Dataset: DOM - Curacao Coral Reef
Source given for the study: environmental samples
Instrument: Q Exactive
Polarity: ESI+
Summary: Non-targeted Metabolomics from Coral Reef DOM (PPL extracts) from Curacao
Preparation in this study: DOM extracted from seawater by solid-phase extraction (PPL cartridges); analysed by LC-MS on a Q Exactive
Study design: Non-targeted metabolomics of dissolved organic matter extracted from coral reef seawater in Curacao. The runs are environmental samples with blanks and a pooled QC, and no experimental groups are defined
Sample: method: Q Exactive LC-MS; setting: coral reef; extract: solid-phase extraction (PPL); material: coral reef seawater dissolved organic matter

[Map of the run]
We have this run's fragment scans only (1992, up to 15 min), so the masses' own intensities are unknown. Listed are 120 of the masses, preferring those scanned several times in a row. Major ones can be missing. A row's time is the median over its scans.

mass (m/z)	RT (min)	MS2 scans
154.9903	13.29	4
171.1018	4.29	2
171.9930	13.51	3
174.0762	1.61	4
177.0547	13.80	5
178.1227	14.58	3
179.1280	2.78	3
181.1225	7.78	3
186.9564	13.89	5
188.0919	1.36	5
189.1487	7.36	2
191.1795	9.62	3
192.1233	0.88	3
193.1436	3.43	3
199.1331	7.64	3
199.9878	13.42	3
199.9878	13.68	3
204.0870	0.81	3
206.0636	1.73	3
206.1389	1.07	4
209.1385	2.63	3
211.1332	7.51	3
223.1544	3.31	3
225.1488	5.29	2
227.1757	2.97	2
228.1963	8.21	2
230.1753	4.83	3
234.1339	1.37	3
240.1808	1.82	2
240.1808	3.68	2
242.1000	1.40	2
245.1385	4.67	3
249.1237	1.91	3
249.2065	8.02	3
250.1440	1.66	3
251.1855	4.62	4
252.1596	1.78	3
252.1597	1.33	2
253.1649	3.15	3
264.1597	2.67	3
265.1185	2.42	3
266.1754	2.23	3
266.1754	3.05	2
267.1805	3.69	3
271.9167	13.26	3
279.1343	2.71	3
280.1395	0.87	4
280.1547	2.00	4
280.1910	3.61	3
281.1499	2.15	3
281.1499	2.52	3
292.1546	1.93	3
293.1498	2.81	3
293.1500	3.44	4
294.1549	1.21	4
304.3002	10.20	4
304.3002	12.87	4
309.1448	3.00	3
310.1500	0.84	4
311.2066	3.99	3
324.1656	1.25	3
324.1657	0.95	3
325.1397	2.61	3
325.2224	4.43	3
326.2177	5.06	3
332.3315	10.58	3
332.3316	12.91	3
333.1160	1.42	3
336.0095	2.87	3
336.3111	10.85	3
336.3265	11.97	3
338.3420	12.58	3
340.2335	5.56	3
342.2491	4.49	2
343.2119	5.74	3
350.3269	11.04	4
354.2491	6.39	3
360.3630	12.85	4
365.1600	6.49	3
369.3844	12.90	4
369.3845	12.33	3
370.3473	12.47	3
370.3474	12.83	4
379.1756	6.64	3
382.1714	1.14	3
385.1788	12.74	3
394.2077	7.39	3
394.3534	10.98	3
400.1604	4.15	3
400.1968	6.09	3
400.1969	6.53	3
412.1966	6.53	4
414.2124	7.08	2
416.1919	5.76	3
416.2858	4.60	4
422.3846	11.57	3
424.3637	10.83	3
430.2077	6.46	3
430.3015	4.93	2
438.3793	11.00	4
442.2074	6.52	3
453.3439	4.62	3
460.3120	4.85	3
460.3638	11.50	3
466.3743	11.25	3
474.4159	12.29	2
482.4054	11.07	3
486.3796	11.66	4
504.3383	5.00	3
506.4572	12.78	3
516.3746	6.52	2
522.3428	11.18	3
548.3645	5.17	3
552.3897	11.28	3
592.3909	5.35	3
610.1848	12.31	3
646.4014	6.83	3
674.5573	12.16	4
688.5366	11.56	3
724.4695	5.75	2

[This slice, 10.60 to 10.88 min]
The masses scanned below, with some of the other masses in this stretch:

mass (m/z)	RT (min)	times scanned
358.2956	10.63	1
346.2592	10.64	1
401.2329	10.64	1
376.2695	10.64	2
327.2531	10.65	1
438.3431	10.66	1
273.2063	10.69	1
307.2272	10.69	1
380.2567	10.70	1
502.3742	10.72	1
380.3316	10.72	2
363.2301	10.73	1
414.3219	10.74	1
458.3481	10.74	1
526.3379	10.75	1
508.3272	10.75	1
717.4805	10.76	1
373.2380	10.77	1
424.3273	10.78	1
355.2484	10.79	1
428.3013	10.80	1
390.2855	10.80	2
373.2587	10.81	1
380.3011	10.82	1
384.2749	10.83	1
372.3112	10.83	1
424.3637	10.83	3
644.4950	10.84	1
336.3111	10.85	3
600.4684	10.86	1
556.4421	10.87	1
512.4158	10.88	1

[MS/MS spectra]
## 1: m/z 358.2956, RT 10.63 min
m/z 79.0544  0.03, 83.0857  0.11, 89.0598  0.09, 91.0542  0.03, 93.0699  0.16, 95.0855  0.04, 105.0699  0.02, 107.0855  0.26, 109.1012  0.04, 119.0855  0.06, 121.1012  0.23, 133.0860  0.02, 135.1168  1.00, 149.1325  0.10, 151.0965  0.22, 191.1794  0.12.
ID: The ion is C20H40NO4+.
Annotated peaks:
191.1794: C14H23+
151.0965: C6H15O4+
149.1325: C11H17+
135.1168: C10H15+
121.1012: C9H13+
119.0855: C9H11+
109.1012: C8H13+
107.0855: C8H11+
93.0699: C7H9+
83.0857: C6H11+

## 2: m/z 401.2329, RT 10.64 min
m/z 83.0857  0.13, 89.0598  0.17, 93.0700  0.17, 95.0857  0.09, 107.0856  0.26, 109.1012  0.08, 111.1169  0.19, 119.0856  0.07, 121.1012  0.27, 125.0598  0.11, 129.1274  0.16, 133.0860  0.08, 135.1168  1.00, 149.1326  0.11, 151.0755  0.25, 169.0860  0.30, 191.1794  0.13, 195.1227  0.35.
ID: Tentative composition C24H33O5+.
Annotated peaks:
195.1227: C8H19O5+
191.1794: C14H23+
169.0860: C9H13O3+
151.0755: C9H11O2+
149.1326: C11H17+
135.1168: C10H15+
129.1274: C8H17O+
125.0598: C7H9O2+
121.1012: C9H13+
119.0856: C9H11+
111.1169: C8H15+
109.1012: C8H13+
107.0856: C8H11+
95.0857: C7H11+
93.0700: C7H9+
83.0857: C6H11+

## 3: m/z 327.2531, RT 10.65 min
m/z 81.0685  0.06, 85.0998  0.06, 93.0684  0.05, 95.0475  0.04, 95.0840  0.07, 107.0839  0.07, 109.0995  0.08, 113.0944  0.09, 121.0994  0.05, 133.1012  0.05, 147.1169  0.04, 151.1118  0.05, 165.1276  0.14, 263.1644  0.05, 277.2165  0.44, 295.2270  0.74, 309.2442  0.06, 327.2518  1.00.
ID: Mass differences fit CH4O to 295.2270. Formula candidates: C19H35O4+ 0.83. Top candidate: [M+H]+ of C19H34O4. Under C19H35O4+: fragments: 295.2270 C18H31O3+, 277.2165 C18H29O2+, 165.1276 C11H17O+, 151.1118 C10H15O+, 147.1169 C11H15+, 133.1012 C10H13+.

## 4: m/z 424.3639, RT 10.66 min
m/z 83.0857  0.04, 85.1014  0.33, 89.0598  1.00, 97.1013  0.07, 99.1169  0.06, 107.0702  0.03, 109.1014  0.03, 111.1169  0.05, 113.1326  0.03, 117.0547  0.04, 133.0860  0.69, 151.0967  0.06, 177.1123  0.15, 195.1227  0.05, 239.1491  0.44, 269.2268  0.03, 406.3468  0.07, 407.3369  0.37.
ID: [M+NH4]+ of C22H46O6; probably Laureth-5, CCCCCCCCCCCCOCCOCCOCCOCCOCCO or a near isomer. Likely class: Organooxygen compounds.
Annotated peaks:
407.3369: C22H47O6+ loss of NH3
239.1491: C10H23O6+ loss of C12H27N
195.1227: C8H19O5+
151.0967: C6H15O4+
111.1169: C8H15+
99.1169: C7H15+
97.1013: C7H13+
85.1014: C6H13+

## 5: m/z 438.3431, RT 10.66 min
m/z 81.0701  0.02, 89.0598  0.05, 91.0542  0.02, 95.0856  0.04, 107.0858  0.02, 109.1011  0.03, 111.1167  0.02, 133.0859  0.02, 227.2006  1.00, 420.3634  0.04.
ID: Ion C22H48NO7+, likely [M+NH4]+ of C22H44O7; structure open.
Chance of each structure for C22H44O7 [M+NH4]+:
CCCCCCCCCCCC(=O)OCCOCCOCCOCCOCCO (0.44)
not listed (0.56)
Annotated peaks:
227.2006: C14H27O2+
89.0598: C4H9O2+

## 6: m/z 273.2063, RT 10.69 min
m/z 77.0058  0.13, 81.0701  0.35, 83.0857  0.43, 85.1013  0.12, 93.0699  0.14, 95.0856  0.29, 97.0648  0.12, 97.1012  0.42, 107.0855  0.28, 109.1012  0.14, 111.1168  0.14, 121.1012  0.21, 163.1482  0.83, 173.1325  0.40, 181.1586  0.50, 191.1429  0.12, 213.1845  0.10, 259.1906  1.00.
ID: Ion C15H29O4+, likely [M+H]+ of C15H28O4; structure open.
Chance of each structure for C15H28O4 [M+H]+:
Dimethyl brassylate, COC(=O)CCCCCCCCCCCC(=O)OC (0.15)
not listed (0.85)
Annotated peaks:
259.1906: C14H27O4+ loss of CH2
213.1845: C13H25O2+ loss of C2H4O2
191.1429: C13H19O+
181.1586: C12H21O+ loss of C3H8O3
173.1325: C13H17+
163.1482: C12H19+
121.1012: C9H13+
111.1168: C8H15+ loss of C7H14O4
109.1012: C8H13+ loss of C7H16O4
107.0855: C8H11+
97.1012: C7H13+ loss of C8H16O4
97.0648: C6H9O+ loss of C9H20O3
95.0856: C7H11+ loss of C8H18O4
93.0699: C7H9+
85.1013: C6H13+ loss of C9H16O4
83.0857: C6H11+ loss of C9H18O4
81.0701: C6H9+ loss of C9H20O4

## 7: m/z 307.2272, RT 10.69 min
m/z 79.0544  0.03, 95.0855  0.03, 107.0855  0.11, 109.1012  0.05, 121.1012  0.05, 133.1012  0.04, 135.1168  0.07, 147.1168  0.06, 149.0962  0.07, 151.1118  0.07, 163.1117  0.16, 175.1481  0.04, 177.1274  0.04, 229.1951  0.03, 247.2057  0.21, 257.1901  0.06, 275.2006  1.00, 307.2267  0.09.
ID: Ion C19H31O3+, likely [M+H]+ of C19H30O3; structure open.
Annotated peaks:
307.2267: precursor
275.2006: C18H27O2+ loss of CH4O
257.1901: C18H25O+
247.2057: C17H27O+ loss of C2H4O2
175.1481: C13H19+ loss of C6H12O3
163.1117: C11H15O+ loss of C8H16O2
151.1118: C10H15O+ loss of C9H16O2
149.0962: C10H13O+ loss of C9H18O2
147.1168: C11H15+ loss of C8H16O3
135.1168: C10H15+ loss of C9H16O3
121.1012: C9H13+ loss of C10H18O3
109.1012: C8H13+ loss of C11H18O3
107.0855: C8H11+

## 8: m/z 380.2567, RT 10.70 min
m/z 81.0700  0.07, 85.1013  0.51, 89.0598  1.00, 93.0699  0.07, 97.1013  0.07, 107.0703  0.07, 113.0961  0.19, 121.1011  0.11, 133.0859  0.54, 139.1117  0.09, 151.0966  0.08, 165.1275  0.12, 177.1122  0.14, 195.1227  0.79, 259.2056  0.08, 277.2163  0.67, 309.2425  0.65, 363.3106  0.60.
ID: Formula candidates: C18H39NO5P+ 0.52. Top candidate: [M+H]+ of C18H38NO5P. Under C18H39NO5P+: assigned product ions: 277.2163 C18H29O2+, 165.1275 C11H17O+, 139.1117 C9H15O+, 121.1011 C9H13+, 113.0961 C7H13O+, 97.1013 C7H13+, 93.0699 C7H9+, 85.1013 C6H13+, 81.0700 C6H9+.

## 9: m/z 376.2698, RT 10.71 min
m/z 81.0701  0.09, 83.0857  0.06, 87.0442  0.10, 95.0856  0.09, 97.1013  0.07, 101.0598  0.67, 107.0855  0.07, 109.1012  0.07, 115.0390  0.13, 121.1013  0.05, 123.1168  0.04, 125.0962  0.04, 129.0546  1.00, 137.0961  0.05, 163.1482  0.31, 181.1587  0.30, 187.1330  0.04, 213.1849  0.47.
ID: Ion C19H38NO6+, likely [M+NH4]+ of C19H34O6; structure open. Likely class: Fatty Acyls.
Annotated peaks:
213.1849: C13H25O2+ loss of C6H13NO4
181.1587: C12H21O+ loss of C7H17NO5
163.1482: C12H19+
137.0961: C9H13O+
129.0546: C6H9O3+
125.0962: C8H13O+
123.1168: C9H15+
121.1013: C9H13+
115.0390: C5H7O3+
109.1012: C8H13+
107.0855: C8H11+
101.0598: C5H9O2+
97.1013: C7H13+
95.0856: C7H11+
87.0442: C4H7O2+
83.0857: C6H11+
81.0701: C6H9+

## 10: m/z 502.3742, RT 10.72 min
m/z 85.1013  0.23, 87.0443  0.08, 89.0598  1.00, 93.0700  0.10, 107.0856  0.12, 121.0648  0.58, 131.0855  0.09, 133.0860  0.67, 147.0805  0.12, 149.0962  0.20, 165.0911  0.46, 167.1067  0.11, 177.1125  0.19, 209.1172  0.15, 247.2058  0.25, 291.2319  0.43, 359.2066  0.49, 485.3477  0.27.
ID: Ion C27H52NO7+, likely [M+NH4]+ of C27H48O7; structure open. Likely class: Benzene and substituted derivatives.
Chance of each structure for C27H48O7 [M+NH4]+:
CCCCCCC(C)(C)c1ccc(OCCOCCOCCOCCOCCOCCO)cc1 (0.21)
CCCCCCCCCc1ccc(OCCOCCOCCOCCOCCOCCO)cc1 (0.14)
not listed (0.65)
Annotated peaks:
485.3477: C27H49O7+ loss of NH3
359.2066: C18H31O7+ loss of C9H21N
247.2058: C17H27O+
209.1172: C12H17O3+
167.1067: C10H15O2+
165.0911: C10H13O2+
149.0962: C10H13O+
147.0805: C10H11O+
131.0855: C10H11+
121.0648: C8H9O+
107.0856: C8H11+
93.0700: C7H9+
87.0443: C4H7O2+
85.1013: C6H13+

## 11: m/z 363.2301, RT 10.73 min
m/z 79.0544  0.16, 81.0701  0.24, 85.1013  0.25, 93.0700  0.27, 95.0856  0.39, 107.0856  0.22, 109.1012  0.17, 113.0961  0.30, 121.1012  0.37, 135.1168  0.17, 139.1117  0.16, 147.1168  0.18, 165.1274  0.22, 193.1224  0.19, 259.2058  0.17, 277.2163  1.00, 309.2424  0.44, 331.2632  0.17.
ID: Low-mass fragments fit 165.1274 C11H17O+, 147.1168 C11H15+, 139.1117 C9H15O+, 135.1168 C10H15+, 121.1012 C9H13+, 113.0961 C7H13O+, 109.1012 C8H13+, 107.0856 C8H11+, 95.0856 C7H11+, 93.0700 C7H9+, 85.1013 C6H13+, 81.0701 C6H9+, 79.0544 C6H7+.

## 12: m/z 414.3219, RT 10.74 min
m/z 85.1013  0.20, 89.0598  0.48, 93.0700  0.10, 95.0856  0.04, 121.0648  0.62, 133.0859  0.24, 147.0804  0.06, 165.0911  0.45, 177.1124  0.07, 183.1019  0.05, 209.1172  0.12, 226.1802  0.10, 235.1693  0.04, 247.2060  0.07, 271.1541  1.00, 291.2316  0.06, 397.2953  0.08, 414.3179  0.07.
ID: Ion C23H44NO5+, likely [M+NH4]+ of C23H40O5; structure open.
Annotated peaks:
414.3179: precursor
397.2953: C23H41O5+ loss of NH3
271.1541: C14H23O5+ loss of C9H21N
226.1802: C13H24NO2+ loss of C10H20O3
209.1172: C12H17O3+
183.1019: C10H15O3+
165.0911: C10H13O2+
147.0804: C10H11O+
121.0648: C8H9O+
93.0700: C7H9+
85.1013: C6H13+

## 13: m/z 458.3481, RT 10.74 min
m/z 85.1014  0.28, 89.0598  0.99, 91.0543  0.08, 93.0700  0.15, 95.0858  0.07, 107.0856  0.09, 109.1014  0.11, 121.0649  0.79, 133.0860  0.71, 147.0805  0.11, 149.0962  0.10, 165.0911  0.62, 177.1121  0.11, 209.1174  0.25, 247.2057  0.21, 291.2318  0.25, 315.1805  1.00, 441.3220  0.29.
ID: Ion C25H48NO6+, likely [M+NH4]+ of C25H44O6; structure open.
Chance of each structure for C25H44O6 [M+NH4]+:
CCCCCCC(C)(C)c1ccc(OCCOCCOCCOCCOCCO)cc1 (0.28)
CCCCCCCCCc1ccc(OCCOCCOCCOCCOCCO)cc1 (0.14)
not listed (0.58)
Annotated peaks:
441.3220: C25H45O6+ loss of NH3
315.1805: C16H27O6+ loss of C9H21N
247.2057: C17H27O+
209.1174: C12H17O3+
165.0911: C10H13O2+
149.0962: C10H13O+
147.0805: C10H11O+
121.0649: C8H9O+
109.1014: C8H13+
107.0856: C8H11+
95.0858: C7H11+
93.0700: C7H9+
91.0543: C7H7+
85.1014: C6H13+

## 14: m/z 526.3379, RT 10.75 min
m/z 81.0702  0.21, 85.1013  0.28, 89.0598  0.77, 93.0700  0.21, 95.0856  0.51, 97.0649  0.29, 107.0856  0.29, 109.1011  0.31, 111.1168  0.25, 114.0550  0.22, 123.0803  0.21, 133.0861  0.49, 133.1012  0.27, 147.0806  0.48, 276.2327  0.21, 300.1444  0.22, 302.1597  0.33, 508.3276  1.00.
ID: The ion is C28H48NO8+.
Annotated peaks:
508.3276: C28H46NO7+ loss of H2O
302.1597: C14H24NO6+
300.1444: C14H22NO6+
276.2327: C18H30NO+
147.0806: C10H11O+
133.1012: C10H13+
123.0803: C8H11O+
114.0550: C5H8NO2+
111.1168: C8H15+
109.1011: C8H13+
107.0856: C8H11+
97.0649: C6H9O+
95.0856: C7H11+
93.0700: C7H9+
85.1013: C6H13+
81.0702: C6H9+

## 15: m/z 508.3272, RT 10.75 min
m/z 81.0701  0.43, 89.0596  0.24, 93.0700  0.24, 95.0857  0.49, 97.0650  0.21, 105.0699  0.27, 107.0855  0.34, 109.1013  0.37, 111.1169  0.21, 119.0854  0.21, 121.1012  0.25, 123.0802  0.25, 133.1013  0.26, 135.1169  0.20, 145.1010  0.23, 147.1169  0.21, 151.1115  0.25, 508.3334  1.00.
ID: Formula candidates: C28H46NO7+ 0.90. Under C28H46NO7+: fragment formulas: 151.1115 C10H15O+, 147.1169 C11H15+, 145.1010 C11H13+, 135.1169 C10H15+, 133.1013 C10H13+, 123.0802 C8H11O+, 121.1012 C9H13+, 119.0854 C9H11+, 111.1169 C8H15+, 109.1013 C8H13+, 107.0855 C8H11+, 105.0699 C8H9+, 97.0650 C6H9O+, 95.0857 C7H11+, 93.0700 C7H9+, 81.0701 C6H9+. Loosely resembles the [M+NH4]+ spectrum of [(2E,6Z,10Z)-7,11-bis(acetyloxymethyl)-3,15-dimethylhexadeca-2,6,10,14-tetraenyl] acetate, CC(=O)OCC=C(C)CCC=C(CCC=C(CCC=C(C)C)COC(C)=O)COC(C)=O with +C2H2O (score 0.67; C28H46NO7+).

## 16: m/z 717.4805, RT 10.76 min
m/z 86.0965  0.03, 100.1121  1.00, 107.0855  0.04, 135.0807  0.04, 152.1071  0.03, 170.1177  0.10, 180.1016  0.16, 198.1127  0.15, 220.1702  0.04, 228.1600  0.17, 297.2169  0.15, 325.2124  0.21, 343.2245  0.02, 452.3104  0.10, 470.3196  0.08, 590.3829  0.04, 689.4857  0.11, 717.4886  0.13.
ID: Ion C39H65N4O8+, likely [M+H]+ of C39H64N4O8; structure open. Likely class: Peptidomimetics.
Chance of each structure for C39H64N4O8 [M+H]+:
Veraguamide E, C#CCCCC1OC(=O)C(C(C)C)N(C)C(=O)C2CCCN2C(=O)C(C(C)CC)OC(=O)C(C(C)CC)N(C)C(=O)C(C(C)CC)NC(=O)C1C (0.29)
C#CCCCC1OC(=O)C(C(C)CC)N(C)C(=O)C2CCCN2C(=O)C(C(C)CC)OC(=O)C(C(C)CC)N(C)C(=O)C(C(C)C)NC(=O)C1C (0.12)
C#CCCCCC1OC(=O)C(C(C)CC)N(C)C(=O)C2CCCN2C(=O)C(C(C)C)OC(=O)C(C(C)CC)N(C)C(=O)C(C(C)C)NC(=O)C1C (in silico) (0.03)
not listed (0.56)
Annotated peaks:
717.4886: precursor
689.4857: C38H65N4O7+ loss of CO
590.3829: C37H52NO5+
325.2124: C17H29N2O4+
297.2169: C16H29N2O3+
228.1600: C12H22NO3+
220.1702: C14H22NO+
198.1127: C10H16NO3+
180.1016: C10H14NO2+
170.1177: C9H16NO2+
100.1121: C6H14N+

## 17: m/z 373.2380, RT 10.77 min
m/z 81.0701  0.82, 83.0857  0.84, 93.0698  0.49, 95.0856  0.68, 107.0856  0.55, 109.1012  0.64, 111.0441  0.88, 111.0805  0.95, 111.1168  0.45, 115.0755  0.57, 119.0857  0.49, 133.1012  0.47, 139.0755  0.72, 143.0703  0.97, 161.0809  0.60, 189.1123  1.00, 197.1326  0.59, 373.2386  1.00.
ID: The ion is C23H33O4+.
Annotated peaks:
373.2386: precursor
197.1326: C15H17+ loss of C8H16O4
189.1123: C9H17O4+ loss of C14H16
161.0809: C7H13O4+
143.0703: C7H11O3+
139.0755: C8H11O2+
133.1012: C10H13+
119.0857: C9H11+
115.0755: C6H11O2+
111.1168: C8H15+
111.0805: C7H11O+
111.0441: C6H7O2+
109.1012: C8H13+
107.0856: C8H11+
95.0856: C7H11+
93.0698: C7H9+
83.0857: C6H11+
81.0701: C6H9+

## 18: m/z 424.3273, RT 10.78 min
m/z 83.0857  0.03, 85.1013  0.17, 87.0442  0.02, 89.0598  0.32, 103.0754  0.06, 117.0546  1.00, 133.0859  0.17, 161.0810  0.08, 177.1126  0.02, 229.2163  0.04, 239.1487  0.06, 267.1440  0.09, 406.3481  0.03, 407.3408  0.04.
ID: [M+NH4]+ of C21H42O7; probably CCCCCCCCCCOCCOCCOCCOCCOCC(=O)OC or a near isomer.
Annotated peaks:
267.1440: C11H23O7+ loss of C10H23N
239.1487: C10H23O6+ loss of C11H23NO
161.0810: C7H13O4+
133.0859: C6H13O3+
117.0546: C5H9O3+
103.0754: C5H11O2+
89.0598: C4H9O2+
85.1013: C6H13+

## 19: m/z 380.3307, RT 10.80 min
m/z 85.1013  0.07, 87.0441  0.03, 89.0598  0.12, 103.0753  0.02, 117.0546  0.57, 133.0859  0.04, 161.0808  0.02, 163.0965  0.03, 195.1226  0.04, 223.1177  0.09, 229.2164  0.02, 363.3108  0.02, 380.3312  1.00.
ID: Low-mass fragments fit 163.0965 C7H15O4+, 133.0859 C6H13O3+, 117.0546 C5H9O3+, 89.0598 C4H9O2+, 85.1013 C6H13+. Possible markers: 89.0598 (polyethylene glycol unit).

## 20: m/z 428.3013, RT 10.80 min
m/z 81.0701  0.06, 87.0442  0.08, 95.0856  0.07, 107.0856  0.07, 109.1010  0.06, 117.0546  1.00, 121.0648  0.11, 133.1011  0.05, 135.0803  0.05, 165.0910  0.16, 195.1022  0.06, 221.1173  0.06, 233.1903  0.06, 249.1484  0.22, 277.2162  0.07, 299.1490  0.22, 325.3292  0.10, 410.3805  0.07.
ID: Tentative composition C23H42NO6+.
Annotated peaks:
299.1490: C15H23O6+ loss of C8H19N
277.2162: C18H29O2+ loss of C5H13NO4
233.1903: C16H25O+ loss of C7H17NO5
221.1173: C13H17O3+
195.1022: C11H15O3+
165.0910: C10H13O2+
135.0803: C9H11O+
133.1011: C10H13+
121.0648: C8H9O+
117.0546: C5H9O3+
109.1010: C8H13+
107.0856: C8H11+
95.0856: C7H11+
87.0442: C4H7O2+
81.0701: C6H9+

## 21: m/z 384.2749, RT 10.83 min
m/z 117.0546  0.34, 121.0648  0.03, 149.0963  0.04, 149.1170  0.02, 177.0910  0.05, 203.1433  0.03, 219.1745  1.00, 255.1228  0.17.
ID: The ion is C21H38NO5+.
Annotated peaks:
255.1228: C13H19O5+ loss of C8H19N
219.1745: C15H23O+ loss of C6H15NO4
177.0910: C11H13O2+
117.0546: C5H9O3+

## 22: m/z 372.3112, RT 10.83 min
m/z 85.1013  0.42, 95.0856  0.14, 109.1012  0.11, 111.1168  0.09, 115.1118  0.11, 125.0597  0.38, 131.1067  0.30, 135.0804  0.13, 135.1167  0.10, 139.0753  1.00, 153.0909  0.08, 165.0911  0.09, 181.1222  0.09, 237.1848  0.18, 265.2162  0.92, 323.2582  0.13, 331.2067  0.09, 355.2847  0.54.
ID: Ion C21H42NO4+, likely [M+NH4]+ of C21H38O4; structure open.
Annotated peaks:
355.2847: C21H39O4+ loss of NH3
323.2582: C20H35O3+
181.1222: C11H17O2+
165.0911: C10H13O2+
153.0909: C9H13O2+
139.0753: C8H11O2+
135.1167: C10H15+
135.0804: C9H11O+
131.1067: C7H15O2+
125.0597: C7H9O2+
115.1118: C7H15O+
111.1168: C8H15+
109.1012: C8H13+
95.0856: C7H11+
85.1013: C6H13+

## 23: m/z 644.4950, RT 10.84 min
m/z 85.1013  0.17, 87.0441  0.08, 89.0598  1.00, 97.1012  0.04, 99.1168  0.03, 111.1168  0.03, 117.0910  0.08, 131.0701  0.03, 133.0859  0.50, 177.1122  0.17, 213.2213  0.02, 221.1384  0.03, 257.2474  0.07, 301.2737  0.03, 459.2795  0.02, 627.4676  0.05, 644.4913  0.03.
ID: Level 3: related to the [M+NH4]+ ion of Polidocanol, CCCCCCCCCCCCOCCOCCOCCOCCOCCOCCOCCOCCOCCO, with +C2H4O (+44.0262 Da). Likely C32H66O11, observed as [M+NH4]+. The scaffold is a hypothesis.
Annotated peaks:
644.4913: precursor
627.4676: C32H67O11+ loss of NH3
459.2795: C20H43O11+ loss of C12H27N
301.2737: C18H37O3+
257.2474: C16H33O2+
221.1384: C10H21O5+
213.2213: C14H29O+
177.1122: C8H17O4+
133.0859: C6H13O3+
131.0701: C6H11O3+
117.0910: C6H13O2+
111.1168: C8H15+
99.1168: C7H15+
97.1012: C7H13+
89.0598: C4H9O2+
87.0441: C4H7O2+
85.1013: C6H13+

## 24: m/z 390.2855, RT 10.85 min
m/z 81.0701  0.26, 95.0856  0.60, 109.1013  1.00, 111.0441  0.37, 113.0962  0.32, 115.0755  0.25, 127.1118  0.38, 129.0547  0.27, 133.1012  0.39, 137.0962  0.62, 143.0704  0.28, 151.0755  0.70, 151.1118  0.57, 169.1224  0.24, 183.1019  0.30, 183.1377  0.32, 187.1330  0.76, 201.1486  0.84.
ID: The ion is C20H40NO6+. This scan alone may not settle the call.
Annotated peaks:
201.1486: C11H21O3+ loss of C9H19NO3
187.1330: C10H19O3+
183.1377: C11H19O2+
183.1019: C10H15O3+
169.1224: C10H17O2+
151.1118: C10H15O+
151.0755: C9H11O2+
143.0704: C7H11O3+
137.0962: C9H13O+
133.1012: C10H13+
129.0547: C6H9O3+
127.1118: C8H15O+
115.0755: C6H11O2+
113.0962: C7H13O+
111.0441: C6H7O2+
109.1013: C8H13+
95.0856: C7H11+
81.0701: C6H9+

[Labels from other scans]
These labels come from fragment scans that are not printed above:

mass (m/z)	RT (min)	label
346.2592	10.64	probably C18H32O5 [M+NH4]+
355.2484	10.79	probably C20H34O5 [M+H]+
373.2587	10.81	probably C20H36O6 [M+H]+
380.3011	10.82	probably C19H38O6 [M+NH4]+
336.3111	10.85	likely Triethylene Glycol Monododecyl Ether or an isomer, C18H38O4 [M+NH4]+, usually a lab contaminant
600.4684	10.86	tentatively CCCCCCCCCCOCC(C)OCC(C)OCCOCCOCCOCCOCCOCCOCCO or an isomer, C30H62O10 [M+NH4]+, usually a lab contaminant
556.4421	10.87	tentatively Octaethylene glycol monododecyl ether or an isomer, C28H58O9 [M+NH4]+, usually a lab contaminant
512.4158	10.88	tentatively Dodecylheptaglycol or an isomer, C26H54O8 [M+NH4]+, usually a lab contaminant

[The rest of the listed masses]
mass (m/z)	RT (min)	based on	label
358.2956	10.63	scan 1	C20H40NO4+
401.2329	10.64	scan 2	tentatively C24H33O5+
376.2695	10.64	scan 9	probably C19H34O6 [M+NH4]+
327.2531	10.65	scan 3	not assigned
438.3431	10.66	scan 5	probably C22H44O7 [M+NH4]+
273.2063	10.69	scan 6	probably C15H28O4 [M+H]+
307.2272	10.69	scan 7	probably C19H30O3 [M+H]+
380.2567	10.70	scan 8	not assigned
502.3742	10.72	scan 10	probably C27H48O7 [M+NH4]+
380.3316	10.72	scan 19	not assigned
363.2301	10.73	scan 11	not assigned
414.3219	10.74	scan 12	probably C23H40O5 [M+NH4]+
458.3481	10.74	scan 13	probably C25H44O6 [M+NH4]+
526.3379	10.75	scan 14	C28H48NO8+
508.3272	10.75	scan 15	not assigned
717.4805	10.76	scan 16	probably C39H64N4O8 [M+H]+
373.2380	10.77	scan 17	C23H33O4+
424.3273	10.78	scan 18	likely CCCCCCCCCCOCCOCCOCCOCCOCC(=O)OC or an isomer, C21H42O7 [M+NH4]+, usually a lab contaminant
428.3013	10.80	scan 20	tentatively C23H42NO6+
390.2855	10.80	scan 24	probably C20H40NO6+
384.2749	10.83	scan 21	C21H38NO5+
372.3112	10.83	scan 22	probably C21H38O4 [M+NH4]+
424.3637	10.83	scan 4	likely Laureth-5 or an isomer, C22H46O6 [M+NH4]+, usually a lab contaminant
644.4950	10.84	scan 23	probably C32H66O11 [M+NH4]+, in a PEG-type series, so probably a contaminant